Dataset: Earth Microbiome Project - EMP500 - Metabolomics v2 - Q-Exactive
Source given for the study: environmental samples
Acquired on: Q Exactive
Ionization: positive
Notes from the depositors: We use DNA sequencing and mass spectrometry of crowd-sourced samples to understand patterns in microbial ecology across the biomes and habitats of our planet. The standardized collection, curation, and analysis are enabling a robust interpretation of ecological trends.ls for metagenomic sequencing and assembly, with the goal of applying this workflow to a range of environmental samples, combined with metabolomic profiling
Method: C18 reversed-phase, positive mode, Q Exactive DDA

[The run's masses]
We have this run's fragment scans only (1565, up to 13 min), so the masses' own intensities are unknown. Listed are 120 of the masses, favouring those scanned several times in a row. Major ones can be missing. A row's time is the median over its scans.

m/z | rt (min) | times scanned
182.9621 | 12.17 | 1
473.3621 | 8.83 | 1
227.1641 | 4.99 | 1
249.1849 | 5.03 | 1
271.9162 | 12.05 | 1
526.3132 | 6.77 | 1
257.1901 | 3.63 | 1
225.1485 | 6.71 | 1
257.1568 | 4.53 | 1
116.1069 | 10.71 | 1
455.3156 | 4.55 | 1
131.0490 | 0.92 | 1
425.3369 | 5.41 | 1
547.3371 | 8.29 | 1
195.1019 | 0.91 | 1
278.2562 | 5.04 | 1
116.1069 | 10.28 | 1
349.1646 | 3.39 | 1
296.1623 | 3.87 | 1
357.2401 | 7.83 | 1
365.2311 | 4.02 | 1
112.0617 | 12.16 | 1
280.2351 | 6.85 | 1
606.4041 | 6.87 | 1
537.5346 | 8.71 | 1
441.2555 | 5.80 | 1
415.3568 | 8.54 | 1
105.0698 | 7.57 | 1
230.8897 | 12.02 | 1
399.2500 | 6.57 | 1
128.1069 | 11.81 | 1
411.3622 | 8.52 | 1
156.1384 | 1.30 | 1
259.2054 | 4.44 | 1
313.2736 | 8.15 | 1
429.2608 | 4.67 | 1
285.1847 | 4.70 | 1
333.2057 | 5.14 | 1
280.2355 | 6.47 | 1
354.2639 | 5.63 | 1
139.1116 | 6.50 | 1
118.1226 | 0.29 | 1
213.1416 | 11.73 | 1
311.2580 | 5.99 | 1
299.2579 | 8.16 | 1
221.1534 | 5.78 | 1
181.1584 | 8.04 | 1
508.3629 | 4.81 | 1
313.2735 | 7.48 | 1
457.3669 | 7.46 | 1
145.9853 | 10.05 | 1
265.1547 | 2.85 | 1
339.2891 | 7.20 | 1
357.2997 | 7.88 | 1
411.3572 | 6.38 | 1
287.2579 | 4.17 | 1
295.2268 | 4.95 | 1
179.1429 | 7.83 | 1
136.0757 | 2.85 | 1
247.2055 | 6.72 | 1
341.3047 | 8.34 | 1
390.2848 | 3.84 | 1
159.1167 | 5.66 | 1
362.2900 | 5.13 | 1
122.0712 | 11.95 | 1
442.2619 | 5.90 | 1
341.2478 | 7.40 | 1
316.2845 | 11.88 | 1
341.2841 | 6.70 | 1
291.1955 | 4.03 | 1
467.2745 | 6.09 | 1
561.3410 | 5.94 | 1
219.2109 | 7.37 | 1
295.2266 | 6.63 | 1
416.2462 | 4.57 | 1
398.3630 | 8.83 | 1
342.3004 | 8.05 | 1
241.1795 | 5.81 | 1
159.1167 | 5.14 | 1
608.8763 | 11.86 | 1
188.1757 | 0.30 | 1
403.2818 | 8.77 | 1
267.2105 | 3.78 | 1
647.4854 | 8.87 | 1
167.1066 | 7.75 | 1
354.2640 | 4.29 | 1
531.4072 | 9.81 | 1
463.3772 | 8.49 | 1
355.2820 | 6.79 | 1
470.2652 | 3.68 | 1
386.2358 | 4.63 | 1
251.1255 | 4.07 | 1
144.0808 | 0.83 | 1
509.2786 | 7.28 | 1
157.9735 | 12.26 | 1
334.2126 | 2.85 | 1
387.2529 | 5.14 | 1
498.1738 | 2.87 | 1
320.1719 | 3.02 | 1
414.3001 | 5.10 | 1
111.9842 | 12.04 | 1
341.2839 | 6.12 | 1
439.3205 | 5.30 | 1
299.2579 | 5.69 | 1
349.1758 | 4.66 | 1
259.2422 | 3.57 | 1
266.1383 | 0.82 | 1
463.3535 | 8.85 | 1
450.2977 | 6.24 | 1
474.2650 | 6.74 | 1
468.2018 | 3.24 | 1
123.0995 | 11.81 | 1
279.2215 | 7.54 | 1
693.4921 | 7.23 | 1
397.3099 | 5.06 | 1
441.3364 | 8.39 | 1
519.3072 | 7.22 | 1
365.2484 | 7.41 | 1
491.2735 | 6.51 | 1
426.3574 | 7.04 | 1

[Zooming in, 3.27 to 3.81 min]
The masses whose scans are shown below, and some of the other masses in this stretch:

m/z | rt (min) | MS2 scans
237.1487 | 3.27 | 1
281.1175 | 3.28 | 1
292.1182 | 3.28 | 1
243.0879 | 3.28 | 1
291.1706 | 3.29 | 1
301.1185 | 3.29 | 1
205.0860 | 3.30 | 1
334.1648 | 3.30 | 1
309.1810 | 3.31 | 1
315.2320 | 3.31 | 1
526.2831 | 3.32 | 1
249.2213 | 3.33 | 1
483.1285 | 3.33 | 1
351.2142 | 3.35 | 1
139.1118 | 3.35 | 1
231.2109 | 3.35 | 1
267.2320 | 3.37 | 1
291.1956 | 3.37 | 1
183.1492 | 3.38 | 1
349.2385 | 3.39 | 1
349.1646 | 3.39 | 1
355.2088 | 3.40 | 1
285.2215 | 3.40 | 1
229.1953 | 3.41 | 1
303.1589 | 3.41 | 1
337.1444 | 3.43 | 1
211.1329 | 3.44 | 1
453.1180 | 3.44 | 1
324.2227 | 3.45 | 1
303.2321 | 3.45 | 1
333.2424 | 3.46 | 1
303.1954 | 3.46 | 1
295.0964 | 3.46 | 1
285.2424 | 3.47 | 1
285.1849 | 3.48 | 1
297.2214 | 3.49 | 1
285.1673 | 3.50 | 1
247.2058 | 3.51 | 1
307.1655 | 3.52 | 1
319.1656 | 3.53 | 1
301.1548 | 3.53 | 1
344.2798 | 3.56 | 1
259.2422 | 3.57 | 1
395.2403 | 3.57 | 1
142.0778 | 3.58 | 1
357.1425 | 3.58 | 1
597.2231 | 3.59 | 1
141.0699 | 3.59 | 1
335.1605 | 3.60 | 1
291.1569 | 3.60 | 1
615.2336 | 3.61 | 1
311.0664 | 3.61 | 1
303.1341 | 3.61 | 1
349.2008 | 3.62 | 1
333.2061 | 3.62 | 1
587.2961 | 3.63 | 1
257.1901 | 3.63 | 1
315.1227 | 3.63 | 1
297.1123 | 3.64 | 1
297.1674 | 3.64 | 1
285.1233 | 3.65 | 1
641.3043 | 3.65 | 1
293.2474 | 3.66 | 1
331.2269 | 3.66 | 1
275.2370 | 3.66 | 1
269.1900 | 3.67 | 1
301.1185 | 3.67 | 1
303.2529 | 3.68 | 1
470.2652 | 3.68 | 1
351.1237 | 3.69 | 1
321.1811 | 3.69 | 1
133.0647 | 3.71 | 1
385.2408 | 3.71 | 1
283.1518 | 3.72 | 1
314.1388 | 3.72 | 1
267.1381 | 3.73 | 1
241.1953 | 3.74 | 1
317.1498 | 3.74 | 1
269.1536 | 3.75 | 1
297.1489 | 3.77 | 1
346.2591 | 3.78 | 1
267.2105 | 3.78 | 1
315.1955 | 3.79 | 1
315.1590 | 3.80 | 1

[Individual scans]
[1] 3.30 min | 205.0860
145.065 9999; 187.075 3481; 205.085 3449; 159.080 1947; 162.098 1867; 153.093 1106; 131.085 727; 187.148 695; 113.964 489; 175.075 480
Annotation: Composition C12H13O3+; not identified further.
Assigned peaks: 131.085 C10H11+; 145.065 C10H9O+; 159.080 C11H11O+; 175.075 C11H11O2+; 187.075 C12H11O2+; 205.085 C12H13O3+ precursor

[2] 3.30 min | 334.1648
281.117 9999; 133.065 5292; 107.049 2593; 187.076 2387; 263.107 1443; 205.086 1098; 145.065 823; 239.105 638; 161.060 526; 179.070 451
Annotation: Composition C18H24NO5+; not identified further.
Assigned peaks: 107.049 C7H7O+; 133.065 C9H9O+; 145.065 C10H9O+; 161.060 C10H9O2+; 179.070 C10H11O3+; 187.076 C12H11O2+; 205.086 C12H13O3+; 263.107 C18H15O2+; 281.117 C18H17O3+

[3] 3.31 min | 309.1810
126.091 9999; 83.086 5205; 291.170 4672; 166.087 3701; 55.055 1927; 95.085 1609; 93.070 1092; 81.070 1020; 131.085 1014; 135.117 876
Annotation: C16H25N2O4+; most likely C16H24N2O4 as [M+H]+. No structure assigned.
Assigned peaks: 55.055 C4H7+; 81.070 C6H9+; 83.086 C6H11+; 93.070 C7H9+; 95.085 C7H11+; 126.091 C7H12NO+; 131.085 C10H11+; 166.087 C9H12NO2+; 291.170 C16H23N2O3+

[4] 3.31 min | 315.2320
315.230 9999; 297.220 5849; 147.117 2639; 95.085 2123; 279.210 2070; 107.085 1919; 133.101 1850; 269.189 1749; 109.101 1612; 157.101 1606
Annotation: Composition C21H31O2+; not identified further.
Assigned peaks: 95.085 C7H11+; 107.085 C8H11+; 109.101 C8H13+; 157.101 C12H13+; 269.189 C19H25O+; 279.210 C21H27+; 297.220 C21H29O+; 315.230 C21H31O2+ precursor

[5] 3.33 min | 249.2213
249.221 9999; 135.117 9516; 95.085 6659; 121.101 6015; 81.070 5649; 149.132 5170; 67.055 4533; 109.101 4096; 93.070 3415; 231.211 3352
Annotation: Composition C17H29O+; not identified further.
Assigned peaks: 67.055 C5H7+; 81.070 C6H9+; 93.070 C7H9+; 95.085 C7H11+; 109.101 C8H13+; 149.132 C11H17+; 231.211 C17H27+; 249.221 C17H29O+ precursor

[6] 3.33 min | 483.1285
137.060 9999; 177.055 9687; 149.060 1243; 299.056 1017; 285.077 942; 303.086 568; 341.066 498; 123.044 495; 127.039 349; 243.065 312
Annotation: C25H23O10+; most likely C25H22O10 as [M+H]+. No structure assigned.
Assigned peaks: 123.044 C7H7O2+; 137.060 C8H9O2+; 149.060 C9H9O2+; 177.055 C10H9O3+; 299.056 C16H11O6+; 303.086 C16H15O6+; 341.066 C18H13O7+

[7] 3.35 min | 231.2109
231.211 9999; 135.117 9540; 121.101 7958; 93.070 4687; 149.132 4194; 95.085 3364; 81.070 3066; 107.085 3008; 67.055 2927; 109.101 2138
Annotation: Composition C17H27+; not identified further.
Chance of each structure for C17H28O [M+H-H2O]+: 5% OC1(C2CCC3CCCCC3C2)C2CCCCC21; 5% 8-(cyclohepten-1-yl)spiro[4.5]decan-8-ol, OC1(C2=CCCCCC2)CCC2(CCCC2)CC1; 4% di(cycloocten-1-yl)methanol, OC(C1=CCCCCCC1)C1=CCCCCCC1; 86% none of these
Assigned peaks: 67.055 C5H7+; 81.070 C6H9+; 93.070 C7H9+; 95.085 C7H11+; 107.085 C8H11+; 109.101 C8H13+; 149.132 C11H17+; 231.211 C17H27+ precursor

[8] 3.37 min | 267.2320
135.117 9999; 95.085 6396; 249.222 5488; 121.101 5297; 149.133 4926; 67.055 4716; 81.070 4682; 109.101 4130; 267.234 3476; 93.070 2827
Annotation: Composition C17H31O2+; not identified further.
Assigned peaks: 67.055 C5H7+; 81.070 C6H9+; 93.070 C7H9+; 95.085 C7H11+; 109.101 C8H13+; 149.133 C11H17+; 249.222 C17H29O+; 267.234 C17H31O2+ precursor

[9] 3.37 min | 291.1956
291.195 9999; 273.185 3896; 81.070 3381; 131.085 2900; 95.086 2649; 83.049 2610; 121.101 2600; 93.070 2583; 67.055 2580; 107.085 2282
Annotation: Composition C18H27O3+; not identified further.
Assigned peaks: 67.055 C5H7+; 81.070 C6H9+; 83.049 C5H7O+; 93.070 C7H9+; 95.086 C7H11+; 107.085 C8H11+; 131.085 C10H11+; 273.185 C18H25O2+; 291.195 C18H27O3+ precursor

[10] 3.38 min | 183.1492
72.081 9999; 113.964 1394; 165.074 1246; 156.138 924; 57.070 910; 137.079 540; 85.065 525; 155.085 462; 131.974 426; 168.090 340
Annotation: C10H19N2O+; most likely C10H18N2O as [M+H]+. No structure assigned.
Assigned peaks: 57.070 C4H9+; 72.081 C4H10N+; 85.065 C5H9O+; 156.138 C9H18NO+

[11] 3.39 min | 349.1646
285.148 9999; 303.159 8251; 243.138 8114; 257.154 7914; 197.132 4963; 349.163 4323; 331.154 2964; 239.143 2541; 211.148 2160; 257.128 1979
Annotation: C19H25O6+; most likely C19H24O6 as [M+H]+. No structure assigned.
Assigned peaks: 197.132 C15H17+; 211.148 C16H19+; 239.143 C17H19O+; 243.138 C16H19O2+; 257.154 C17H21O2+; 285.148 C18H21O3+; 303.159 C18H23O4+; 331.154 C19H23O5+; 349.163 C19H25O6+ precursor

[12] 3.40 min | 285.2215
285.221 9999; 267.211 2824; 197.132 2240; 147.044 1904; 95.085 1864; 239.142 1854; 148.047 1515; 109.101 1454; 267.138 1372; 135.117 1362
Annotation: Composition C20H29O+; not identified further.
Assigned peaks: 95.085 C7H11+; 109.101 C8H13+; 197.132 C15H17+; 267.211 C20H27+; 285.221 C20H29O+ precursor

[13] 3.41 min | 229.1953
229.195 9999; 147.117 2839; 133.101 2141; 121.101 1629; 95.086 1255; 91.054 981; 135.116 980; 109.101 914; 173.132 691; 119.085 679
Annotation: Mass differences fit C4H8 to 173.132. Low-mass fragments fit 173.132 C13H17+, 119.085 C9H11+, 109.101 C8H13+, 95.086 C7H11+, 91.054 C7H7+. No formula scored well. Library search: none.

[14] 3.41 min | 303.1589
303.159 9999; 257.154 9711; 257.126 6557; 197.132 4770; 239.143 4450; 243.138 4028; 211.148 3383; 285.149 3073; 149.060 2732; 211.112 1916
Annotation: Composition C18H23O4+; not identified further.
Chance of each structure for C18H22O4 [M+H]+: 5% CC12CCCC1=C1OC(=O)C3CC(=O)C4OC4C3(C)C1CC2; 5% CCC1OC(=O)C=C2C1=CC1OC(=O)C3(C)CCCC2(C)C13 (in silico); 90% none of these
Assigned peaks: 149.060 C9H9O2+; 197.132 C15H17+; 211.112 C15H15O+; 211.148 C16H19+; 239.143 C17H19O+; 243.138 C16H19O2+; 257.154 C17H21O2+; 285.149 C18H21O3+; 303.159 C18H23O4+ precursor

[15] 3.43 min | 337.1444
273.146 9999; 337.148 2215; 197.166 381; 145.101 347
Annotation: Tentative composition C16H26NaO4S+.
Assigned peaks: 273.146 C15H22NaO3+

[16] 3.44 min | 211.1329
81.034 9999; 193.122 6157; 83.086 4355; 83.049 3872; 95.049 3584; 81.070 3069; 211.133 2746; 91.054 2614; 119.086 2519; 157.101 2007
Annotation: Composition C12H19O3+; not identified further.
Assigned peaks: 81.034 C5H5O+; 81.070 C6H9+; 83.049 C5H7O+; 83.086 C6H11+; 91.054 C7H7+; 95.049 C6H7O+; 119.086 C9H11+; 157.101 C12H13+; 193.122 C12H17O2+; 211.133 C12H19O3+ precursor

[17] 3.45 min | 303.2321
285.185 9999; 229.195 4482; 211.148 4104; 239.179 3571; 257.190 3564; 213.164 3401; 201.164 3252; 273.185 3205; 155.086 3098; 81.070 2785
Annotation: Composition C20H31O2+; not identified further.
Assigned peaks: 81.070 C6H9+; 155.086 C12H11+; 201.164 C15H21+; 213.164 C16H21+; 229.195 C17H25+; 239.179 C18H23+; 257.190 C18H25O+; 273.185 C18H25O2+

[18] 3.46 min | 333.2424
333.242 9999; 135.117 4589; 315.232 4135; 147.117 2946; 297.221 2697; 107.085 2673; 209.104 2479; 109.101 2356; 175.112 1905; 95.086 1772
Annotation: C21H32O3, [M+H]+: Alfaxalone or an isomer (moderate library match). C1CC(O)CC2CCC3C4CCC(C(C)=O)C4(C)CC(=O)C3C12C.
Assigned peaks: 95.086 C7H11+; 107.085 C8H11+; 109.101 C8H13+; 297.221 C21H29O+; 315.232 C21H31O2+; 333.242 C21H33O3+ precursor

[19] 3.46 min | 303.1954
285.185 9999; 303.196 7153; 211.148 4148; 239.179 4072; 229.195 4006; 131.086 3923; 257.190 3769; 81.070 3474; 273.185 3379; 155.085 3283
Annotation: Composition C19H27O3+; not identified further.
Assigned peaks: 81.070 C6H9+; 131.086 C10H11+; 155.085 C12H11+; 211.148 C16H19+; 229.195 C17H25+; 239.179 C18H23+; 257.190 C18H25O+; 273.185 C18H25O2+; 285.185 C19H25O2+; 303.196 C19H27O3+ precursor

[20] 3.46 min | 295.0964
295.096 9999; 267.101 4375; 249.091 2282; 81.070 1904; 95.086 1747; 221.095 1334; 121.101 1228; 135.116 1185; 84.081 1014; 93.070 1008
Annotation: The ion is best explained as C18H15O4+.
Assigned peaks: 81.070 C6H9+; 93.070 C7H9+; 221.095 C16H13O+; 249.091 C17H13O2+; 267.101 C17H15O3+; 295.096 C18H15O4+ precursor

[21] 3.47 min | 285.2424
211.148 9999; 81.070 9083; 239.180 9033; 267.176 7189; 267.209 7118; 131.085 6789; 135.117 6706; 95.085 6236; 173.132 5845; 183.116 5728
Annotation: Tentative composition C17H33O3+. This ion alone may not settle the call.

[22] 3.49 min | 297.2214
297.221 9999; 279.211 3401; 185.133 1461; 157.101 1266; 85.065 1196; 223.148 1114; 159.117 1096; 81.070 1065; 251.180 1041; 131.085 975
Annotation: Composition C21H29O+; not identified further. Likely class: Steroids and steroid derivatives.
Assigned peaks: 81.070 C6H9+; 85.065 C5H9O+; 131.085 C10H11+; 157.101 C12H13+; 159.117 C12H15+; 185.133 C14H17+; 223.148 C17H19+; 251.180 C19H23+; 279.211 C21H27+; 297.221 C21H29O+ precursor

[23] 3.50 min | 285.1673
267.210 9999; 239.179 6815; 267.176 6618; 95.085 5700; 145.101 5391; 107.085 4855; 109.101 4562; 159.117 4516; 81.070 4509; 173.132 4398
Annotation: Low-mass fragments fit 173.132 C13H17+, 159.117 C12H15+, 145.101 C11H13+, 109.101 C8H13+, 107.085 C8H11+, 95.085 C7H11+, 81.070 C6H9+. No formula scored well. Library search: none.

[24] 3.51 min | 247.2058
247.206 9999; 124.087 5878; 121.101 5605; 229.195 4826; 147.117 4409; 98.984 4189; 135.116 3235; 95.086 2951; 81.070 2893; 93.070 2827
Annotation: Composition C17H27O+; not identified further.
Assigned peaks: 81.070 C6H9+; 93.070 C7H9+; 95.086 C7H11+; 229.195 C17H25+; 247.206 C17H27O+ precursor

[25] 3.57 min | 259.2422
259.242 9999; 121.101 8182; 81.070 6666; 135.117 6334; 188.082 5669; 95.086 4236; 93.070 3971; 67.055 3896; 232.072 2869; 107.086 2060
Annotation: Low-mass fragments fit 107.086 C8H11+, 95.086 C7H11+, 93.070 C7H9+, 81.070 C6H9+, 67.055 C5H7+. No formula scored well. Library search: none.

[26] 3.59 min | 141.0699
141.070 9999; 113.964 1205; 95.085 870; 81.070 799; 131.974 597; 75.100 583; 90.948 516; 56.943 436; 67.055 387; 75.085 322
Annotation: Tentative composition C11H9+. Possibly formed in the source.

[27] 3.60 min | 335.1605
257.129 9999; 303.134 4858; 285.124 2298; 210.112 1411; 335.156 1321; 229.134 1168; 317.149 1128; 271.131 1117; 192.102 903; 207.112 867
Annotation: C17H23N2O5+; most likely C17H22N2O5 as [M+H]+. No structure assigned.
Assigned peaks: 192.102 C11H14NO2+; 207.112 C11H15N2O2+; 210.112 C11H16NO3+; 229.134 C14H17N2O+; 257.129 C15H17N2O2+; 285.124 C16H17N2O3+; 303.134 C16H19N2O4+; 317.149 C17H21N2O4+; 335.156 C17H23N2O5+ precursor

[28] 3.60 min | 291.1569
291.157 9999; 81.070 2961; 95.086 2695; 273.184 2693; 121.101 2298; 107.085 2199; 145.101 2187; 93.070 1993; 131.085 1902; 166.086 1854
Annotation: Composition C15H24NaO4+; not identified further. This ion alone may not settle the call.
Assigned peaks: 81.070 C6H9+; 93.070 C7H9+; 95.086 C7H11+; 107.085 C8H11+; 131.085 C10H11+; 145.101 C11H13+; 291.157 C15H24NaO4+ precursor

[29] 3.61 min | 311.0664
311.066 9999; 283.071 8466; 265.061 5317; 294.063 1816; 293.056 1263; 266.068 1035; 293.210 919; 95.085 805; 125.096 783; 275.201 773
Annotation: C16H11N2O5+; most likely C16H10N2O5 as [M+H]+. No structure assigned.
Assigned peaks: 265.061 C15H9N2O3+; 266.068 C15H10N2O3+•; 283.071 C15H11N2O4+; 293.056 C16H9N2O4+; 294.063 C16H10N2O4+•; 311.066 C16H11N2O5+ precursor

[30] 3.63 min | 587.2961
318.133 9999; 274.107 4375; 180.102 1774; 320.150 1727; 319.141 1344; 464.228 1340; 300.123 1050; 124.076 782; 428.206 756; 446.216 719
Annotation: Low-mass fragments fit 124.076 C7H10NO+. Ranked ion formulas (unconfirmed): C31H43N2O9+ 0.49. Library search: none.

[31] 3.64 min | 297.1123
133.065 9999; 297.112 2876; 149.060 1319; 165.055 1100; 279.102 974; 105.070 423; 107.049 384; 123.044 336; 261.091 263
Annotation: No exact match. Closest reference: Enterolactone, O=C1OCC(Cc2cccc(O)c2)C1Cc1cccc(O)c1 ([M+H-H2O]+ 281.1172), shifted by +15.9949 (+O). Ion formula C18H17O4+. Suggests an extra oxygen (hydroxylated or oxidized form).
Assigned peaks: 105.070 C8H9+; 107.049 C7H7O+; 123.044 C7H7O2+; 133.065 C9H9O+; 149.060 C9H9O2+; 165.055 C9H9O3+; 261.091 C18H13O2+; 279.102 C18H15O3+; 297.112 C18H17O4+ precursor

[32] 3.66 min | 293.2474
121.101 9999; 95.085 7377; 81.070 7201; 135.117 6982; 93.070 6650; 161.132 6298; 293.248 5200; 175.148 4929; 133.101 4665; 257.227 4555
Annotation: A weak lead: FA 18:3 methyl ester, C19H32O2, [M+H]+.
Assigned peaks: 81.070 C6H9+; 93.070 C7H9+; 95.085 C7H11+; 161.132 C12H17+; 175.148 C13H19+; 257.227 C19H29+; 293.248 C19H33O2+ precursor

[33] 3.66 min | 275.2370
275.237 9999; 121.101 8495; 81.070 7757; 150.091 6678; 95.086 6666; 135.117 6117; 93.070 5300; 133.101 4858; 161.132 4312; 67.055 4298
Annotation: Composition C19H31O+; not identified further.
Assigned peaks: 67.055 C5H7+; 81.070 C6H9+; 93.070 C7H9+; 95.086 C7H11+; 161.132 C12H17+; 275.237 C19H31O+ precursor

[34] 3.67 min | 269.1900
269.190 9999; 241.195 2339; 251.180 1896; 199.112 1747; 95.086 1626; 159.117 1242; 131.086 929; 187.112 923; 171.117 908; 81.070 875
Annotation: Level 3: related to the [M+H-2H2O]+ ion of 7-hydroxy-10-(hydroxymethyl)-4,8,11,15-tetramethylbicyclo[11.2.0]pentadeca-4,8,14-trien-6-one, CC1=CC(=O)C(O)C(C)=CC(CO)C(C)CC2C=C(C)C2CC1, with -CH2 (-14.0157 Da). That gives C19H25O+. Treat the relationship as a lead only.
Assigned peaks: 81.070 C6H9+; 95.086 C7H11+; 131.086 C10H11+; 159.117 C12H15+; 171.117 C13H15+; 187.112 C13H15O+; 199.112 C14H15O+; 241.195 C18H25+; 251.180 C19H23+; 269.190 C19H25O+ precursor

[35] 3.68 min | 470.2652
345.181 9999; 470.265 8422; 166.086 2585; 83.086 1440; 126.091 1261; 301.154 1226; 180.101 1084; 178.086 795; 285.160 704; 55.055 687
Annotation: Composition C26H36N3O5+; not identified further. Possibly formed in the source.
Assigned peaks: 55.055 C4H7+; 83.086 C6H11+; 126.091 C7H12NO+; 166.086 C9H12NO2+; 178.086 C10H12NO2+; 180.101 C10H14NO2+; 285.160 C17H21N2O2+; 301.154 C17H21N2O3+; 345.181 C19H25N2O4+; 470.265 C26H36N3O5+ precursor

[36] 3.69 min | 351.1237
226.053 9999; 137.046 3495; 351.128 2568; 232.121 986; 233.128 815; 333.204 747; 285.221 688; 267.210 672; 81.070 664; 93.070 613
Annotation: Low-mass fragments fit 137.046 C5H5N4O+, 93.070 C7H9+, 81.070 C6H9+. No formula scored well. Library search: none.

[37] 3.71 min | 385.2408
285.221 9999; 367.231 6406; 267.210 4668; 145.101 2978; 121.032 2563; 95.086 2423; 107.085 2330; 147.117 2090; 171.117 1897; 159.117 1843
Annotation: Mass differences fit H2O to 367.231. Ranked ion formulas (unconfirmed): C21H37O4S+ 0.54. If C21H37O4S+: fragments: 367.231 C21H35O3S+, 285.221 C20H29O+, 267.210 C20H27+, 171.117 C13H15+, 159.117 C12H15+, 145.101 C11H13+, 121.032 C4H9O2S+, 107.085 C8H11+, 95.086 C7H11+. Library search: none.

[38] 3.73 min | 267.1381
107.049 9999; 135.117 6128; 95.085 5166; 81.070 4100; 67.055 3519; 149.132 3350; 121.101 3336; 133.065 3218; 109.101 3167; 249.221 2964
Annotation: Composition C18H19O2+; not identified further.
Assigned peaks: 67.055 C5H7+; 81.070 C6H9+; 95.085 C7H11+; 107.049 C7H7O+; 109.101 C8H13+; 133.065 C9H9O+

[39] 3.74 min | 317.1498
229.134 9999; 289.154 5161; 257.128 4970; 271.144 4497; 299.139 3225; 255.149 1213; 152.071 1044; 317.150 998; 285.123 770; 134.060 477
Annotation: C17H21N2O4+; most likely C17H20N2O4 as [M+H]+. No structure assigned. Likely class: Tetrapyrroles and derivatives.
Chance of each structure for C17H20N2O4 [M+H]+: 11% CCC1=C(C)C(=O)NC1=Cc1[nH]c(C=O)c(CCC(=O)O)c1C (in silico); 5% CCC1=C(C)C(=Cc2[nH]c(C=O)c(CCC(=O)O)c2C)NC1=O (in silico); 84% none of these
Assigned peaks: 134.060 C8H8NO+; 152.071 C8H10NO2+; 229.134 C14H17N2O+; 255.149 C16H19N2O+; 257.128 C15H17N2O2+; 271.144 C16H19N2O2+; 285.123 C16H17N2O3+; 289.154 C16H21N2O3+; 299.139 C17H19N2O3+; 317.150 C17H21N2O4+ precursor

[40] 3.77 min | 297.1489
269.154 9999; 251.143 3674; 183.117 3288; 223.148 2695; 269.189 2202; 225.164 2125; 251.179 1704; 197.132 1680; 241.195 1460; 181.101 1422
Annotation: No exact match. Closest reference: 11-Methyl-6-methylidene-16-oxo-15-oxapentacyclo[9.3.2.15,8.01,10.02,8]heptadecane-9-carboxylic acid, C=C1CC23CC1CCC2C12CCCC(C)(C(=O)O1)C2C3C(=O)O ([M+H-H2O]+ 299.1642), shifted by -2.0157 (-H2). That gives C19H21O3+. The scaffold is a hypothesis.
Assigned peaks: 181.101 C14H13+; 183.117 C14H15+; 197.132 C15H17+; 223.148 C17H19+; 225.164 C17H21+; 251.143 C18H19O+; 269.154 C18H21O2+

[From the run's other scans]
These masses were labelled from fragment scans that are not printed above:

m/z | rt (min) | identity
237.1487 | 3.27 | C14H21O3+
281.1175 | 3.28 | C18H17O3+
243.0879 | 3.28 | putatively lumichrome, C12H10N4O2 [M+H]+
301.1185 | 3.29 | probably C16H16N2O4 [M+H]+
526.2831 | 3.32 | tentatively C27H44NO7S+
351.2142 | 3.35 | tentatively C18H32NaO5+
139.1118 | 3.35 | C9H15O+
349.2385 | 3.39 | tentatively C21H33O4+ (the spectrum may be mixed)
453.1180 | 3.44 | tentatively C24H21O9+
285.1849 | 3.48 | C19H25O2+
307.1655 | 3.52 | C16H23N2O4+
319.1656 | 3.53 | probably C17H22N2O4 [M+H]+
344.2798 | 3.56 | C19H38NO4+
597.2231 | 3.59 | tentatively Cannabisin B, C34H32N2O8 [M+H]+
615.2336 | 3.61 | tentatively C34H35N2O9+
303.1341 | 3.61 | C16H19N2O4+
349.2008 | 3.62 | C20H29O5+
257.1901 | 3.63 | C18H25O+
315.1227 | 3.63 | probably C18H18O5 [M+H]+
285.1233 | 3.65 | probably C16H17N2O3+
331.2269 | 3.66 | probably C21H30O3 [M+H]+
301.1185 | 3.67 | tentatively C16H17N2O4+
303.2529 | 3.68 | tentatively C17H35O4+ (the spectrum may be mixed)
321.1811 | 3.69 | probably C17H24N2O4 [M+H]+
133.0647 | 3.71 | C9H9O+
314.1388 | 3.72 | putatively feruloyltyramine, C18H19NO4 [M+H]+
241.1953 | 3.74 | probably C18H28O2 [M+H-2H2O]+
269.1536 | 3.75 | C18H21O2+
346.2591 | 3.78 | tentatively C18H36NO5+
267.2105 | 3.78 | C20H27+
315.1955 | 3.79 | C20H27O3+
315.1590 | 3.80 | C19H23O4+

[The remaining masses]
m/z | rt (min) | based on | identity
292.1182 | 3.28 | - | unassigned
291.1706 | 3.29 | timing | probably [M+H-H2O]+ of the molecule that gives 309.1810 (C16H24N2O4)
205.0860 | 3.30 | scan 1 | C12H13O3+
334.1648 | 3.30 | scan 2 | C18H24NO5+
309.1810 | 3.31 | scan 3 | probably C16H24N2O4 [M+H]+
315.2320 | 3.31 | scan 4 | C21H31O2+
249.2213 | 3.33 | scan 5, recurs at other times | C17H29O+ (perhaps background, or a peak's tail)
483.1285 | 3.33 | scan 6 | probably C25H22O10 [M+H]+
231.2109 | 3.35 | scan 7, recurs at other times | C17H27+ (perhaps background, or a peak's tail)
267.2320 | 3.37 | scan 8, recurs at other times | C17H31O2+ (perhaps background, or a peak's tail)
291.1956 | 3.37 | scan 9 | C18H27O3+
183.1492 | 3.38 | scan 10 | probably C10H18N2O [M+H]+
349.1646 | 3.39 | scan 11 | probably C19H24O6 [M+H]+
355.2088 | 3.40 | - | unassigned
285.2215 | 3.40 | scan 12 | C20H29O+
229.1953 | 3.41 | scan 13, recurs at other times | unassigned (perhaps background, or a peak's tail)
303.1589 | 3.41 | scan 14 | C18H23O4+
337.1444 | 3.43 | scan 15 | tentatively C16H26NaO4S+
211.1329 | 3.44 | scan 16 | C12H19O3+
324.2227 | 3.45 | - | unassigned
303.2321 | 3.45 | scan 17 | C20H31O2+
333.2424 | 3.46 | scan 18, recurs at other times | tentatively Alfaxalone or an isomer, C21H32O3 [M+H]+ (perhaps background, or a peak's tail)
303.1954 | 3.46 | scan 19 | C19H27O3+
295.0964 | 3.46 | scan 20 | C18H15O4+
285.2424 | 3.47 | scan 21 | tentatively C17H33O3+
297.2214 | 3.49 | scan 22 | C21H29O+
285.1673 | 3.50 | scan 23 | unassigned
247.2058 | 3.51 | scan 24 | C17H27O+
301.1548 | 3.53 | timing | probably [M+H-H2O]+ of the molecule that gives 319.1656 (C17H22N2O4)
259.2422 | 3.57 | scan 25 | unassigned
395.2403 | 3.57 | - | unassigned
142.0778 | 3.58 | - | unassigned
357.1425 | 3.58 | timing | probably [M+Na]+ of the molecule that gives 335.1605 (C17H22N2O5)
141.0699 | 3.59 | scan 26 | tentatively C11H9+
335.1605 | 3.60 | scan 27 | probably C17H22N2O5 [M+H]+
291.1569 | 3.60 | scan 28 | probably C15H24NaO4+
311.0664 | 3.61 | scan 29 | probably C16H10N2O5 [M+H]+
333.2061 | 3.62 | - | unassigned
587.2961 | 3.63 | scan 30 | unassigned
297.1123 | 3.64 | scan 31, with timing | probably [M+H-H2O]+ of the molecule that gives 315.1227 (C18H18O5)
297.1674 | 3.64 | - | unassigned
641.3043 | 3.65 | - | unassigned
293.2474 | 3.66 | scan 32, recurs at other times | tentatively FA 18:3 methyl ester, C19H32O2 [M+H]+ (perhaps background, or a peak's tail)
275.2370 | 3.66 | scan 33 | C19H31O+
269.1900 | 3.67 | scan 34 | C19H25O+
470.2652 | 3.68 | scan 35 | probably C26H36N3O5+
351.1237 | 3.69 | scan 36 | unassigned
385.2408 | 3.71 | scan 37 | unassigned
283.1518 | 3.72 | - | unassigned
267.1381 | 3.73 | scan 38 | C18H19O2+
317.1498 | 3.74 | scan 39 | probably C17H20N2O4 [M+H]+
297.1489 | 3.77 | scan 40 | C19H21O3+

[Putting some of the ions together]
- At 3.31 min, 2 masses probably come from one molecule, C16H24N2O4: 309.1810 [M+H]+ and 291.1706 [M+H-H2O]+.
- At 3.53 min, 2 masses probably come from one molecule, C17H22N2O4: 319.1656 [M+H]+ and 301.1548 [M+H-H2O]+.
- At 3.60 min, 2 masses probably come from one molecule, C17H22N2O5: 335.1605 [M+H]+ and 357.1425 [M+Na]+.
- At 3.63 min, 2 masses probably come from one molecule, C18H18O5: 315.1227 [M+H]+ and 297.1123 [M+H-H2O]+.